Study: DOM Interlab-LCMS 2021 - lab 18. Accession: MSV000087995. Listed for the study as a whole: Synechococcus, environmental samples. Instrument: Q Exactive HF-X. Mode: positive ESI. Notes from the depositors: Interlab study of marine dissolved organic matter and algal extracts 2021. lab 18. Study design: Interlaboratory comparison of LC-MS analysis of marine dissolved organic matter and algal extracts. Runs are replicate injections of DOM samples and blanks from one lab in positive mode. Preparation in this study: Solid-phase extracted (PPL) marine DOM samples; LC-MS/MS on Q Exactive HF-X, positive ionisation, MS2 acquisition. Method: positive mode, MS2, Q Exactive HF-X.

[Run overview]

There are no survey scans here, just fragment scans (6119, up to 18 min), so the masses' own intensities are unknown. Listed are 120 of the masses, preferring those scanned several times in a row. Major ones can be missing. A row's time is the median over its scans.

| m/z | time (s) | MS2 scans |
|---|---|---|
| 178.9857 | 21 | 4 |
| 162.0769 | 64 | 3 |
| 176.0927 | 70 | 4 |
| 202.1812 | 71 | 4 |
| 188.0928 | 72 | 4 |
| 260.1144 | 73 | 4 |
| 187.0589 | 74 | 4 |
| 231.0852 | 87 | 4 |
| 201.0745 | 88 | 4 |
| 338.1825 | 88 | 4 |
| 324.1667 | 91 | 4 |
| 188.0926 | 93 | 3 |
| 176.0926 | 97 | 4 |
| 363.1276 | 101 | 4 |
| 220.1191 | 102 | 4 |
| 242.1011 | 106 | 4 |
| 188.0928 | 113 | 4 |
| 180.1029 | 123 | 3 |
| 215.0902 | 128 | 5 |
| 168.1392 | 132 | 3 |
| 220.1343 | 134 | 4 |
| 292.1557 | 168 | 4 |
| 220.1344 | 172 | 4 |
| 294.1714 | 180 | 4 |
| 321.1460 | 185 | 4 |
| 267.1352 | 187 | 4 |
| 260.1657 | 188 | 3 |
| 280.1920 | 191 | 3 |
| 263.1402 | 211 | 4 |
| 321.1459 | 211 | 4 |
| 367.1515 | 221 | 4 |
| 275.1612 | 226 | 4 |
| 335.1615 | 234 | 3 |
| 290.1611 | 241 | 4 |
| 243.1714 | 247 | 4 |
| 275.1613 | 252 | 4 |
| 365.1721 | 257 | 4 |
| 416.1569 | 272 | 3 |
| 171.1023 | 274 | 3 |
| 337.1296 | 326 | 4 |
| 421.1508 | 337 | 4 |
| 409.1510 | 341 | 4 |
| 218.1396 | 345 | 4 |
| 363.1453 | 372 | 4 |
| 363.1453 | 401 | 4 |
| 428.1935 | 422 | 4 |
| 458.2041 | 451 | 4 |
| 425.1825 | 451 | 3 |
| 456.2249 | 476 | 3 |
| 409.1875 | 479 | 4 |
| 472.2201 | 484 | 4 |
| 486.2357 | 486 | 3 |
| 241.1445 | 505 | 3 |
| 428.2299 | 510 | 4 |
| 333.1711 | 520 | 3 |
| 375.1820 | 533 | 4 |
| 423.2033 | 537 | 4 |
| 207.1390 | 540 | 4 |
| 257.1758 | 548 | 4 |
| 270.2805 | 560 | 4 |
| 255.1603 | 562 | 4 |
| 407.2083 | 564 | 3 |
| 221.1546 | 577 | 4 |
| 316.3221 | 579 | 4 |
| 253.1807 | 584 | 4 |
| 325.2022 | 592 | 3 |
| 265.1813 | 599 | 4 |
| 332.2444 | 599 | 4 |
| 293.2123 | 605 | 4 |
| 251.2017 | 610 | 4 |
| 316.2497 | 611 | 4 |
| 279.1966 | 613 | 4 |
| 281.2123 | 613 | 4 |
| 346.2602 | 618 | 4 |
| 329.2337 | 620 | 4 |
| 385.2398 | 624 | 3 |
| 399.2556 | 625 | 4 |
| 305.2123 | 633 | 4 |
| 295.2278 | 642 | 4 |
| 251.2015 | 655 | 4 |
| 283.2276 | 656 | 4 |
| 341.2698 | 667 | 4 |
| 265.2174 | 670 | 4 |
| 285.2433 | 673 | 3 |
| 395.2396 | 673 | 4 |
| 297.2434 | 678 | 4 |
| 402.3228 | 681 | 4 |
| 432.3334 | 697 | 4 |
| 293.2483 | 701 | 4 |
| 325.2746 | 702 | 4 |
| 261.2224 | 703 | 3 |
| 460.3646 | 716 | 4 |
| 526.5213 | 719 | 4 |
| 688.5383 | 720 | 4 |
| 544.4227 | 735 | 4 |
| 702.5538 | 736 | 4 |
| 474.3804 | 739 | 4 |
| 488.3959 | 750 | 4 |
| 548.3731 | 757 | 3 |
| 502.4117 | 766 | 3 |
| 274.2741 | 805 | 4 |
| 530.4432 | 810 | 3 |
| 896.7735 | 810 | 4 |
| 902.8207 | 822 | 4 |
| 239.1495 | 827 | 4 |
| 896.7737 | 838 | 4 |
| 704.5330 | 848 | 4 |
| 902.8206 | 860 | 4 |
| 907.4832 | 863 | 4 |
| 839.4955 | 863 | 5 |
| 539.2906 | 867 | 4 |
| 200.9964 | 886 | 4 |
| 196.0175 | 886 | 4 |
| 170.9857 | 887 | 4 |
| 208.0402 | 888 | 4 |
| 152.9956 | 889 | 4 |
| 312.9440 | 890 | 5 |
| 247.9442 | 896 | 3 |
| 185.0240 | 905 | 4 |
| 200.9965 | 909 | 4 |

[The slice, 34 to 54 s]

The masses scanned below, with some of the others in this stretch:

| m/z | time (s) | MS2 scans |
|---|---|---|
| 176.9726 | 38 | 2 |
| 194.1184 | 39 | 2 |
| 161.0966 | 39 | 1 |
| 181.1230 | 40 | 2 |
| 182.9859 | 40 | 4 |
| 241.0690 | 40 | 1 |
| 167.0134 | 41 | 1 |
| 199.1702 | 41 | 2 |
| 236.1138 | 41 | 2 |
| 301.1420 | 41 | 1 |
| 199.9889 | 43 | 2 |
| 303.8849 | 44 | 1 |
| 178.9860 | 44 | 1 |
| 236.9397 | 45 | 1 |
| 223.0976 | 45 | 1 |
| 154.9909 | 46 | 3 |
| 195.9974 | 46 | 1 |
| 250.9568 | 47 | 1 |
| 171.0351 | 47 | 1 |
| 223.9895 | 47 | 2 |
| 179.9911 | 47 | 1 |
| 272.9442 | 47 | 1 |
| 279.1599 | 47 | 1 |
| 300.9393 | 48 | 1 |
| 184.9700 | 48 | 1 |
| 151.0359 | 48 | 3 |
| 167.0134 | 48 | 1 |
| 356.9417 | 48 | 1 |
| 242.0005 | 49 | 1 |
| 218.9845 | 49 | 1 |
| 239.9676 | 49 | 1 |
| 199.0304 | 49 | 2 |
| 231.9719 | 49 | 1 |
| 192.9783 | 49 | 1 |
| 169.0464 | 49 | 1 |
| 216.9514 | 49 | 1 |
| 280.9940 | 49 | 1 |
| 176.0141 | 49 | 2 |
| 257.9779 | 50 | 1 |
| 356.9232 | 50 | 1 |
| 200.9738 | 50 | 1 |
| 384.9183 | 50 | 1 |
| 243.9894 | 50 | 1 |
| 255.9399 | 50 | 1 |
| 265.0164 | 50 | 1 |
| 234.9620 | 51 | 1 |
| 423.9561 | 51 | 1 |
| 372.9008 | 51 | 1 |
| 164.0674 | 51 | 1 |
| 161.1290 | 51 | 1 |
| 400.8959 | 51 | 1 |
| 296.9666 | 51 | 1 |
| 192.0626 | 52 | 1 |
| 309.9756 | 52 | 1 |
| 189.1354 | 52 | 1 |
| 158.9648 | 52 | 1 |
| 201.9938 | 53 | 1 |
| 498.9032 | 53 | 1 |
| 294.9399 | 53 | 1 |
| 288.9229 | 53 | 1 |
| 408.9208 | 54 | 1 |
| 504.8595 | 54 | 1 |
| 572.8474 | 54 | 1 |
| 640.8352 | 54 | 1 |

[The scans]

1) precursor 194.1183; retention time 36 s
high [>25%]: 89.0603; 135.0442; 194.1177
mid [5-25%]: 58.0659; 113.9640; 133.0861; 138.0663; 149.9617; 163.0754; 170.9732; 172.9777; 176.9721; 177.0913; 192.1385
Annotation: Likely formula C11H15NO2 ([M+H]+, ion C11H16NO2+). Estimated probability 0.81.
Peak formulas, by exact mass:
- 58.0659 C3H8N+ (C8H8O2 lost)
- 135.0442 C8H7O2+ (C3H9N lost)
- 163.0754 C10H11O2+ (CH5N lost)
- 177.0913 C11H13O2+ (NH3 lost)
- 194.1177 C11H16NO2+ (precursor)
Chance of each structure for C11H15NO2 [M+H]+:
- 1,3-Benzodioxolylbutanamine, CCC(N)Cc1ccc2c(c1)OCO2: 7%
- 3,4-Methylenedioxy-N-methylamphetamine (MDMA), CNC(C)Cc1ccc2c(c1)OCO2: 6%
- CNC(C)Cc1cccc(C(=O)O)c1 (in silico): 3%
- not listed: 84%

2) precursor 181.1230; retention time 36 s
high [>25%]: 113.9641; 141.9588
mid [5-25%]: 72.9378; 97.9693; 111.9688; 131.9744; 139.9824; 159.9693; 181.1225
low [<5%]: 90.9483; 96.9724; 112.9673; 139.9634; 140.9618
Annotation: Best ion formula, uncertain: C11H17O2+. The call may need more than this one scan. Some main peaks are unassigned, so the spectrum may be mixed.

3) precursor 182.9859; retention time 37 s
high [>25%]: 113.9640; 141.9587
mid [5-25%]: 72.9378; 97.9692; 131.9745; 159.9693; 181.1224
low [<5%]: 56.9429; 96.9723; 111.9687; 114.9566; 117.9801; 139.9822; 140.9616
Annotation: Reads as inorganic or metal-containing ion. Estimated probability 0.80.

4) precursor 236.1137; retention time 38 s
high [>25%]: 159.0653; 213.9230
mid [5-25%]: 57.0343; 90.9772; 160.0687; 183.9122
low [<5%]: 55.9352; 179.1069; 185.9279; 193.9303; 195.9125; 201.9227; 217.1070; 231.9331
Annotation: [M+NH4]+ of C9H14O6; a weak lead is triacetin, CC(=O)OCC(COC(C)=O)OC(C)=O or something close to it. Estimated probability 0.66.
Peak formulas, by exact mass:
- 57.0343 C3H5O+ (C6H13NO5 lost)
- 159.0653 C7H11O4+ (C2H7NO2 lost)
Chance of each structure for C9H14O6 [M+NH4]+:
- triacetin, CC(=O)OCC(COC(C)=O)OC(C)=O: 47%
- not listed: 53%

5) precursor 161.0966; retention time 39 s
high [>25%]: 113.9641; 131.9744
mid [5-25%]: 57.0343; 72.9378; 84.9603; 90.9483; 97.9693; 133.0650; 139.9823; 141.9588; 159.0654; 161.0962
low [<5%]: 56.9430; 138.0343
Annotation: Best ion formula, uncertain: C11H13O+. The call may need more than this one scan. Some main peaks are unassigned, so the spectrum may be mixed.

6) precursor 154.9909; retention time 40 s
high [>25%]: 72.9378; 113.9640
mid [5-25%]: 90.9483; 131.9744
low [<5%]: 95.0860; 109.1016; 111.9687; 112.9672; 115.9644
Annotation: Reads as inorganic or metal-containing ion. Estimated probability 0.80.

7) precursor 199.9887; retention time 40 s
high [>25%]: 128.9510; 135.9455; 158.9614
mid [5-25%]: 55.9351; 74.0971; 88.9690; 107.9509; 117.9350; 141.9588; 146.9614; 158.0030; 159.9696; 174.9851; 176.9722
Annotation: Reads as inorganic or metal-containing ion. Estimated probability 0.80.

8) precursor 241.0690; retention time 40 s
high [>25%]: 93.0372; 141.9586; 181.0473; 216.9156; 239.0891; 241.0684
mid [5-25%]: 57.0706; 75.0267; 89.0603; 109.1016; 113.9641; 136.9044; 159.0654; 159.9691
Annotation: [M+Na]+ of C9H14O6; a weak lead is triacetin, CC(=O)OCC(COC(C)=O)OC(C)=O or something close to it.

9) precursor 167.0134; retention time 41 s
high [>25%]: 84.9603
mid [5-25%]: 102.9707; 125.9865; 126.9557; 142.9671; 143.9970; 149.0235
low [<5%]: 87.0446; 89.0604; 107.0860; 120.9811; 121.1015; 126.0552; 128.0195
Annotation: Reads as inorganic or metal-containing ion. Estimated probability 0.80.

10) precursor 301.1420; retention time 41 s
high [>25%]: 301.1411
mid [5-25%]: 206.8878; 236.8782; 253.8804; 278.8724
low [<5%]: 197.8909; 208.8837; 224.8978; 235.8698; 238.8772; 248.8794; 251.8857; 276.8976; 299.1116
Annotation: Best ion formula, uncertain: C16H22NaO4+. Another ion of the same compound would help confirm this.

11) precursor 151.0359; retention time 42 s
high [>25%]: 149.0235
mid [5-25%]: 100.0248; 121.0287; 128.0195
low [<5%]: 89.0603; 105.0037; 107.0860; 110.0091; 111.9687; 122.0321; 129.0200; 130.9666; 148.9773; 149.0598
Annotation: Probably not a sample metabolite as such: magnesium adduct ion, MgC5H7N2O2+. A better scan would help confirm this. Estimated probability 0.77.

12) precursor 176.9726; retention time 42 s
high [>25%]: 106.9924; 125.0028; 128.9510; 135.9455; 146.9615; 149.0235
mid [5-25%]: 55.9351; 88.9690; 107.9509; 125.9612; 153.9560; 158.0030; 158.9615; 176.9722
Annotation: Reads as inorganic or metal-containing ion. Estimated probability 0.80.

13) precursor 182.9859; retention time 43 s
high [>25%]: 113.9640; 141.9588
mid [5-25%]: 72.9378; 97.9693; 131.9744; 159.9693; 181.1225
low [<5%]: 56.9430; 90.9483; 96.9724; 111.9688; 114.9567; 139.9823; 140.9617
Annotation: Reads as inorganic or metal-containing ion. Estimated probability 0.80.

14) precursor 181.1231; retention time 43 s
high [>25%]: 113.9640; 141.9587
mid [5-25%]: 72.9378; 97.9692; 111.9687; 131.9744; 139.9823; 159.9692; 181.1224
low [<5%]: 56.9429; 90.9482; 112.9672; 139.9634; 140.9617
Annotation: Best ion formula, uncertain: C11H17O2+. The call may need more than this one scan. Some main peaks are unassigned, so the spectrum may be mixed.

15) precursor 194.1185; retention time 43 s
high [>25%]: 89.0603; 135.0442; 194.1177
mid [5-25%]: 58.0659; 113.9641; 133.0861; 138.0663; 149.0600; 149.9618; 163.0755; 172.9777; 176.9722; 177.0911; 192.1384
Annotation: Likely formula C11H15NO2 ([M+H]+, ion C11H16NO2+). Estimated probability 0.79.
Peak formulas, by exact mass:
- 58.0659 C3H8N+ (C8H8O2 lost)
- 135.0442 C8H7O2+ (C3H9N lost)
- 149.0600 C9H9O2+ (C2H7N lost)
- 163.0755 C10H11O2+ (CH5N lost)
- 177.0911 C11H13O2+ (NH3 lost)
- 194.1177 C11H16NO2+ (precursor)
Chance of each structure for C11H15NO2 [M+H]+:
- 1,3-Benzodioxolylbutanamine, CCC(N)Cc1ccc2c(c1)OCO2: 7%
- 4-(1,3-benzodioxol-5-yl)butan-1-amine, NCCCCc1ccc2c(c1)OCO2: 5%
- CNC(C)Cc1cccc(C(=O)O)c1 (in silico): 4%
- not listed: 84%

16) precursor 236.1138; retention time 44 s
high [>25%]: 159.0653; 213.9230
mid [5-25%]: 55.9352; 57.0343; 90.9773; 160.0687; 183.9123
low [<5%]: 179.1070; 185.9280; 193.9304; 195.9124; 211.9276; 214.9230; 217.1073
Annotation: [M+NH4]+ of C9H14O6; a weak lead is triacetin, CC(=O)OCC(COC(C)=O)OC(C)=O or something close to it. Estimated probability 0.66.
Peak formulas, by exact mass:
- 57.0343 C3H5O+ (C6H13NO5 lost)
- 159.0653 C7H11O4+ (C2H7NO2 lost)
Chance of each structure for C9H14O6 [M+NH4]+:
- triacetin, CC(=O)OCC(COC(C)=O)OC(C)=O: 47%
- not listed: 53%

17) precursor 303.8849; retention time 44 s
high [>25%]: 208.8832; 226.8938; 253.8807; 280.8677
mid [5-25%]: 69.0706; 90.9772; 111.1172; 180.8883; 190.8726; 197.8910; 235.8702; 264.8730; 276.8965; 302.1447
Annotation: Reads as inorganic or metal-containing ion. Estimated probability 0.80.

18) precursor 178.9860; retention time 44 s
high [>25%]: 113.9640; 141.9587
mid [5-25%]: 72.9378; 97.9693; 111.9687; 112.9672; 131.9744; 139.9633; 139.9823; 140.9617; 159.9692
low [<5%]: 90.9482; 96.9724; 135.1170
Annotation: Reads as inorganic or metal-containing ion. Estimated probability 0.80.

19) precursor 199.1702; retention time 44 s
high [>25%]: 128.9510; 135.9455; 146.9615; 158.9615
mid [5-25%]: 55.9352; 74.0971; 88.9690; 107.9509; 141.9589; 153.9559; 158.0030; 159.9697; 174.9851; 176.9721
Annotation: Likely formula C12H22O2 ([M+H]+, ion C12H23O2+). Some main peaks are unassigned, so the spectrum may be mixed.

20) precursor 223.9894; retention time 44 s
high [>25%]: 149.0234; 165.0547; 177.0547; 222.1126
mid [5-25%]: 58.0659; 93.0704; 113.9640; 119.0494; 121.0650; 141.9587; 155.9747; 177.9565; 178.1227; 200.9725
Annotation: Reads as inorganic or metal-containing ion. A better scan would help confirm this. Estimated probability 0.76.

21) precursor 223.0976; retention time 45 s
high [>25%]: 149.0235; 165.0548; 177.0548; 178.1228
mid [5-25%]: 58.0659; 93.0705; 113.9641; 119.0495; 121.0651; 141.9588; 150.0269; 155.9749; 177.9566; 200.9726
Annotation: Likely formula C12H14O4 ([M+H]+, ion C12H15O4+). Estimated probability 0.96.
Peak formulas, by exact mass:
- 93.0705 C7H9+ (C5H6O4 lost)
- 119.0495 C8H7O+ (C4H8O3 lost)
- 121.0651 C8H9O+ (C4H6O3 lost)
- 149.0235 C8H5O3+ (C4H10O lost)
- 165.0548 C9H9O3+ (C3H6O lost)
- 177.0548 C10H9O3+ (C2H6O lost)

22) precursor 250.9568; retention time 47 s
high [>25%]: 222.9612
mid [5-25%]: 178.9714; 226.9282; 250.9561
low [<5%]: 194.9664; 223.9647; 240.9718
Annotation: Reads as inorganic or metal-containing ion. Estimated probability 0.80.

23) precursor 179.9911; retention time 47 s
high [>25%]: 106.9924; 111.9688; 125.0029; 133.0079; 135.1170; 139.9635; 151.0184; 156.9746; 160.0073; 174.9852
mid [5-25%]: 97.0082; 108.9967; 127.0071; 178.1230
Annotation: Probably not a sample metabolite as such: calcium adduct ion, CaC5H6N3S+. Estimated probability 0.54.

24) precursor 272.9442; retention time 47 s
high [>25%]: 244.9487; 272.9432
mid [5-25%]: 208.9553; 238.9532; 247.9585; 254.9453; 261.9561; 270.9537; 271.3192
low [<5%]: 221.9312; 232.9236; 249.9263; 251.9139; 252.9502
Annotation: Reads as inorganic or metal-containing ion. Estimated probability 0.80.

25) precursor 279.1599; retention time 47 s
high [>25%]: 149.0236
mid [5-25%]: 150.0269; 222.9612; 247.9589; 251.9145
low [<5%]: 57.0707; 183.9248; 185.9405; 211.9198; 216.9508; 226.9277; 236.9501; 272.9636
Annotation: Likely formula C16H22O4 ([M+H]+, ion C16H23O4+). Estimated probability 0.94.
Peak formulas, by exact mass:
- 149.0236 C8H5O3+ (C8H18O lost)
Chance of each structure for C16H22O4 [M+H]+:
- Dibutyl phthalate, CCCCOC(=O)c1ccccc1C(=O)OCCCC: 24%
- Butyl isobutyl phthalate, CCCCOC(=O)c1ccccc1C(=O)OCC(C)C: 18%
- Octyl hydrogen phthalate, CCCCCCCCOC(=O)c1ccccc1C(=O)O: 5%
- Diisobutyl phthalate, CC(C)COC(=O)c1ccccc1C(=O)OCC(C)C: 4%
- not listed: 49%

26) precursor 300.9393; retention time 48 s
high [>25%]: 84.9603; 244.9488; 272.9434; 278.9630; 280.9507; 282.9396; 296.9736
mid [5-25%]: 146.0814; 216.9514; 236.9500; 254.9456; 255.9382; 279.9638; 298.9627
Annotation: Reads as inorganic or metal-containing ion. Estimated probability 0.65.

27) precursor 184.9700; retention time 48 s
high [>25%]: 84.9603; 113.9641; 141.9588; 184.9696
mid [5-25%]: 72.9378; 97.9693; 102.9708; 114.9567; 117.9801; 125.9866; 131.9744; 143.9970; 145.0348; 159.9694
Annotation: Reads as inorganic or metal-containing ion. Estimated probability 0.80.

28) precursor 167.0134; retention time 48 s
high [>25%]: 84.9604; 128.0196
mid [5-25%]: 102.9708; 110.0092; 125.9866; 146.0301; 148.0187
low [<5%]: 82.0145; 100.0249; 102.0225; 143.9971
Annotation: Reads as inorganic or metal-containing ion. Estimated probability 0.80.

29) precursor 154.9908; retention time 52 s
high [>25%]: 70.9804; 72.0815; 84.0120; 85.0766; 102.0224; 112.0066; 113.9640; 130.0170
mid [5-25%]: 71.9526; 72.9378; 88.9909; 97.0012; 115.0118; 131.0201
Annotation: Probably not a sample metabolite as such: iron adduct ion, FeC4H7N2O+. A better scan would help confirm this. Estimated probability 0.89.

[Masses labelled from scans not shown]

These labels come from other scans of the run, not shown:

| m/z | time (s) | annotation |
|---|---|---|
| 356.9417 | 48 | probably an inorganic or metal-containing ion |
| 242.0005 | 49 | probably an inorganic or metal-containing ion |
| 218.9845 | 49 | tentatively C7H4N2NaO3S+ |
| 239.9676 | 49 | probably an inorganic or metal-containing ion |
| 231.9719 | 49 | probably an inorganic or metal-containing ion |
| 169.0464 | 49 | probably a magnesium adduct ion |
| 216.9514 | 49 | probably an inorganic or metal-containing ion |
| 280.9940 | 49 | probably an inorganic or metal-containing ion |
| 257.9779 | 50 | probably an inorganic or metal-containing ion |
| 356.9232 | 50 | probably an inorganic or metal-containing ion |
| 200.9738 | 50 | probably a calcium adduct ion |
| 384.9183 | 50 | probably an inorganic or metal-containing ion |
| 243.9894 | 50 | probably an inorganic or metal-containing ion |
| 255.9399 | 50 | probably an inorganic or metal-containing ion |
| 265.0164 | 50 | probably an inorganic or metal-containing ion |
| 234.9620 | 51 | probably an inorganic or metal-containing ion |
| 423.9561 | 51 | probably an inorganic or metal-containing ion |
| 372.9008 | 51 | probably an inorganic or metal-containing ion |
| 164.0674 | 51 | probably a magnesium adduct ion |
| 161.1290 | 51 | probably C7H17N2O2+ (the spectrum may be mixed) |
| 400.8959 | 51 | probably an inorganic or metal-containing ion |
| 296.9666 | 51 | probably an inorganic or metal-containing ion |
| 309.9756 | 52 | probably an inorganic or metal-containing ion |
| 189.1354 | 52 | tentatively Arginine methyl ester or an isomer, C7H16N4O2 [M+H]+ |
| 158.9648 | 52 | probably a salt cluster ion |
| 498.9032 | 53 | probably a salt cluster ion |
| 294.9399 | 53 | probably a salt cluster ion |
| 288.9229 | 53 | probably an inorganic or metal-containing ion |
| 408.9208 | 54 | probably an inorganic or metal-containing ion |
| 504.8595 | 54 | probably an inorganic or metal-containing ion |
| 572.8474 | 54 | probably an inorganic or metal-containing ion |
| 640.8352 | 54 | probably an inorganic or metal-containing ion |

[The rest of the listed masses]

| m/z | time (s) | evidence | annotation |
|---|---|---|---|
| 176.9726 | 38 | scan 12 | probably an inorganic or metal-containing ion |
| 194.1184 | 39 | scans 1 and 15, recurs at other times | probably C11H15NO2 [M+H]+ (perhaps background, or a peak's tail) |
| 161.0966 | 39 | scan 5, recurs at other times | tentatively C11H13O+ (the spectrum may be mixed) (perhaps background, or a peak's tail) |
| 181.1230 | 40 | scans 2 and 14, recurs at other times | tentatively C11H17O2+ (the spectrum may be mixed) (perhaps background, or a peak's tail) |
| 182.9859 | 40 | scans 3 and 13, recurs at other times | probably an inorganic or metal-containing ion (perhaps background, or a peak's tail) |
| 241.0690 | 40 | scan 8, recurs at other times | tentatively triacetin or an isomer, C9H14O6 [M+Na]+ (perhaps background, or a peak's tail) |
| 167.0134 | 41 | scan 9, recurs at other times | probably an inorganic or metal-containing ion (perhaps background, or a peak's tail) |
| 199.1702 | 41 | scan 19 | probably C12H22O2 [M+H]+ (the spectrum may be mixed) |
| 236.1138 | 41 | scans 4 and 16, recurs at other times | tentatively triacetin or an isomer, C9H14O6 [M+NH4]+ (perhaps background, or a peak's tail) |
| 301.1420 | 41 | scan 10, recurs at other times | tentatively C16H22NaO4+ (perhaps background, or a peak's tail) |
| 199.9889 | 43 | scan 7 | probably an inorganic or metal-containing ion |
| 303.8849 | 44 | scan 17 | probably an inorganic or metal-containing ion |
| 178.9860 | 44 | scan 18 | probably an inorganic or metal-containing ion |
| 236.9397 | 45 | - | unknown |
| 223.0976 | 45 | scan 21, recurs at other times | probably C12H14O4 [M+H]+ (perhaps background, or a peak's tail) |
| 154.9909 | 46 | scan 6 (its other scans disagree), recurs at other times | probably an inorganic or metal-containing ion (perhaps background, or a peak's tail) |
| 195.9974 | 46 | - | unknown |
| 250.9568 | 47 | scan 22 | probably an inorganic or metal-containing ion |
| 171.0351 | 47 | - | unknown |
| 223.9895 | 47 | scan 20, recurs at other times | probably an inorganic or metal-containing ion (perhaps background, or a peak's tail) |
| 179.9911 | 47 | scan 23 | probably a calcium adduct ion |
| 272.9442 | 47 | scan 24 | probably an inorganic or metal-containing ion |
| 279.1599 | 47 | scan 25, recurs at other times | probably C16H22O4 [M+H]+ (perhaps background, or a peak's tail) |
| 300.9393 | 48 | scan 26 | probably an inorganic or metal-containing ion |
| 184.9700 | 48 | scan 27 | probably an inorganic or metal-containing ion |
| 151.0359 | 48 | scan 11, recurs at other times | probably a magnesium adduct ion (perhaps background, or a peak's tail) |
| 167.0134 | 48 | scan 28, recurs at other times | probably an inorganic or metal-containing ion (perhaps background, or a peak's tail) |
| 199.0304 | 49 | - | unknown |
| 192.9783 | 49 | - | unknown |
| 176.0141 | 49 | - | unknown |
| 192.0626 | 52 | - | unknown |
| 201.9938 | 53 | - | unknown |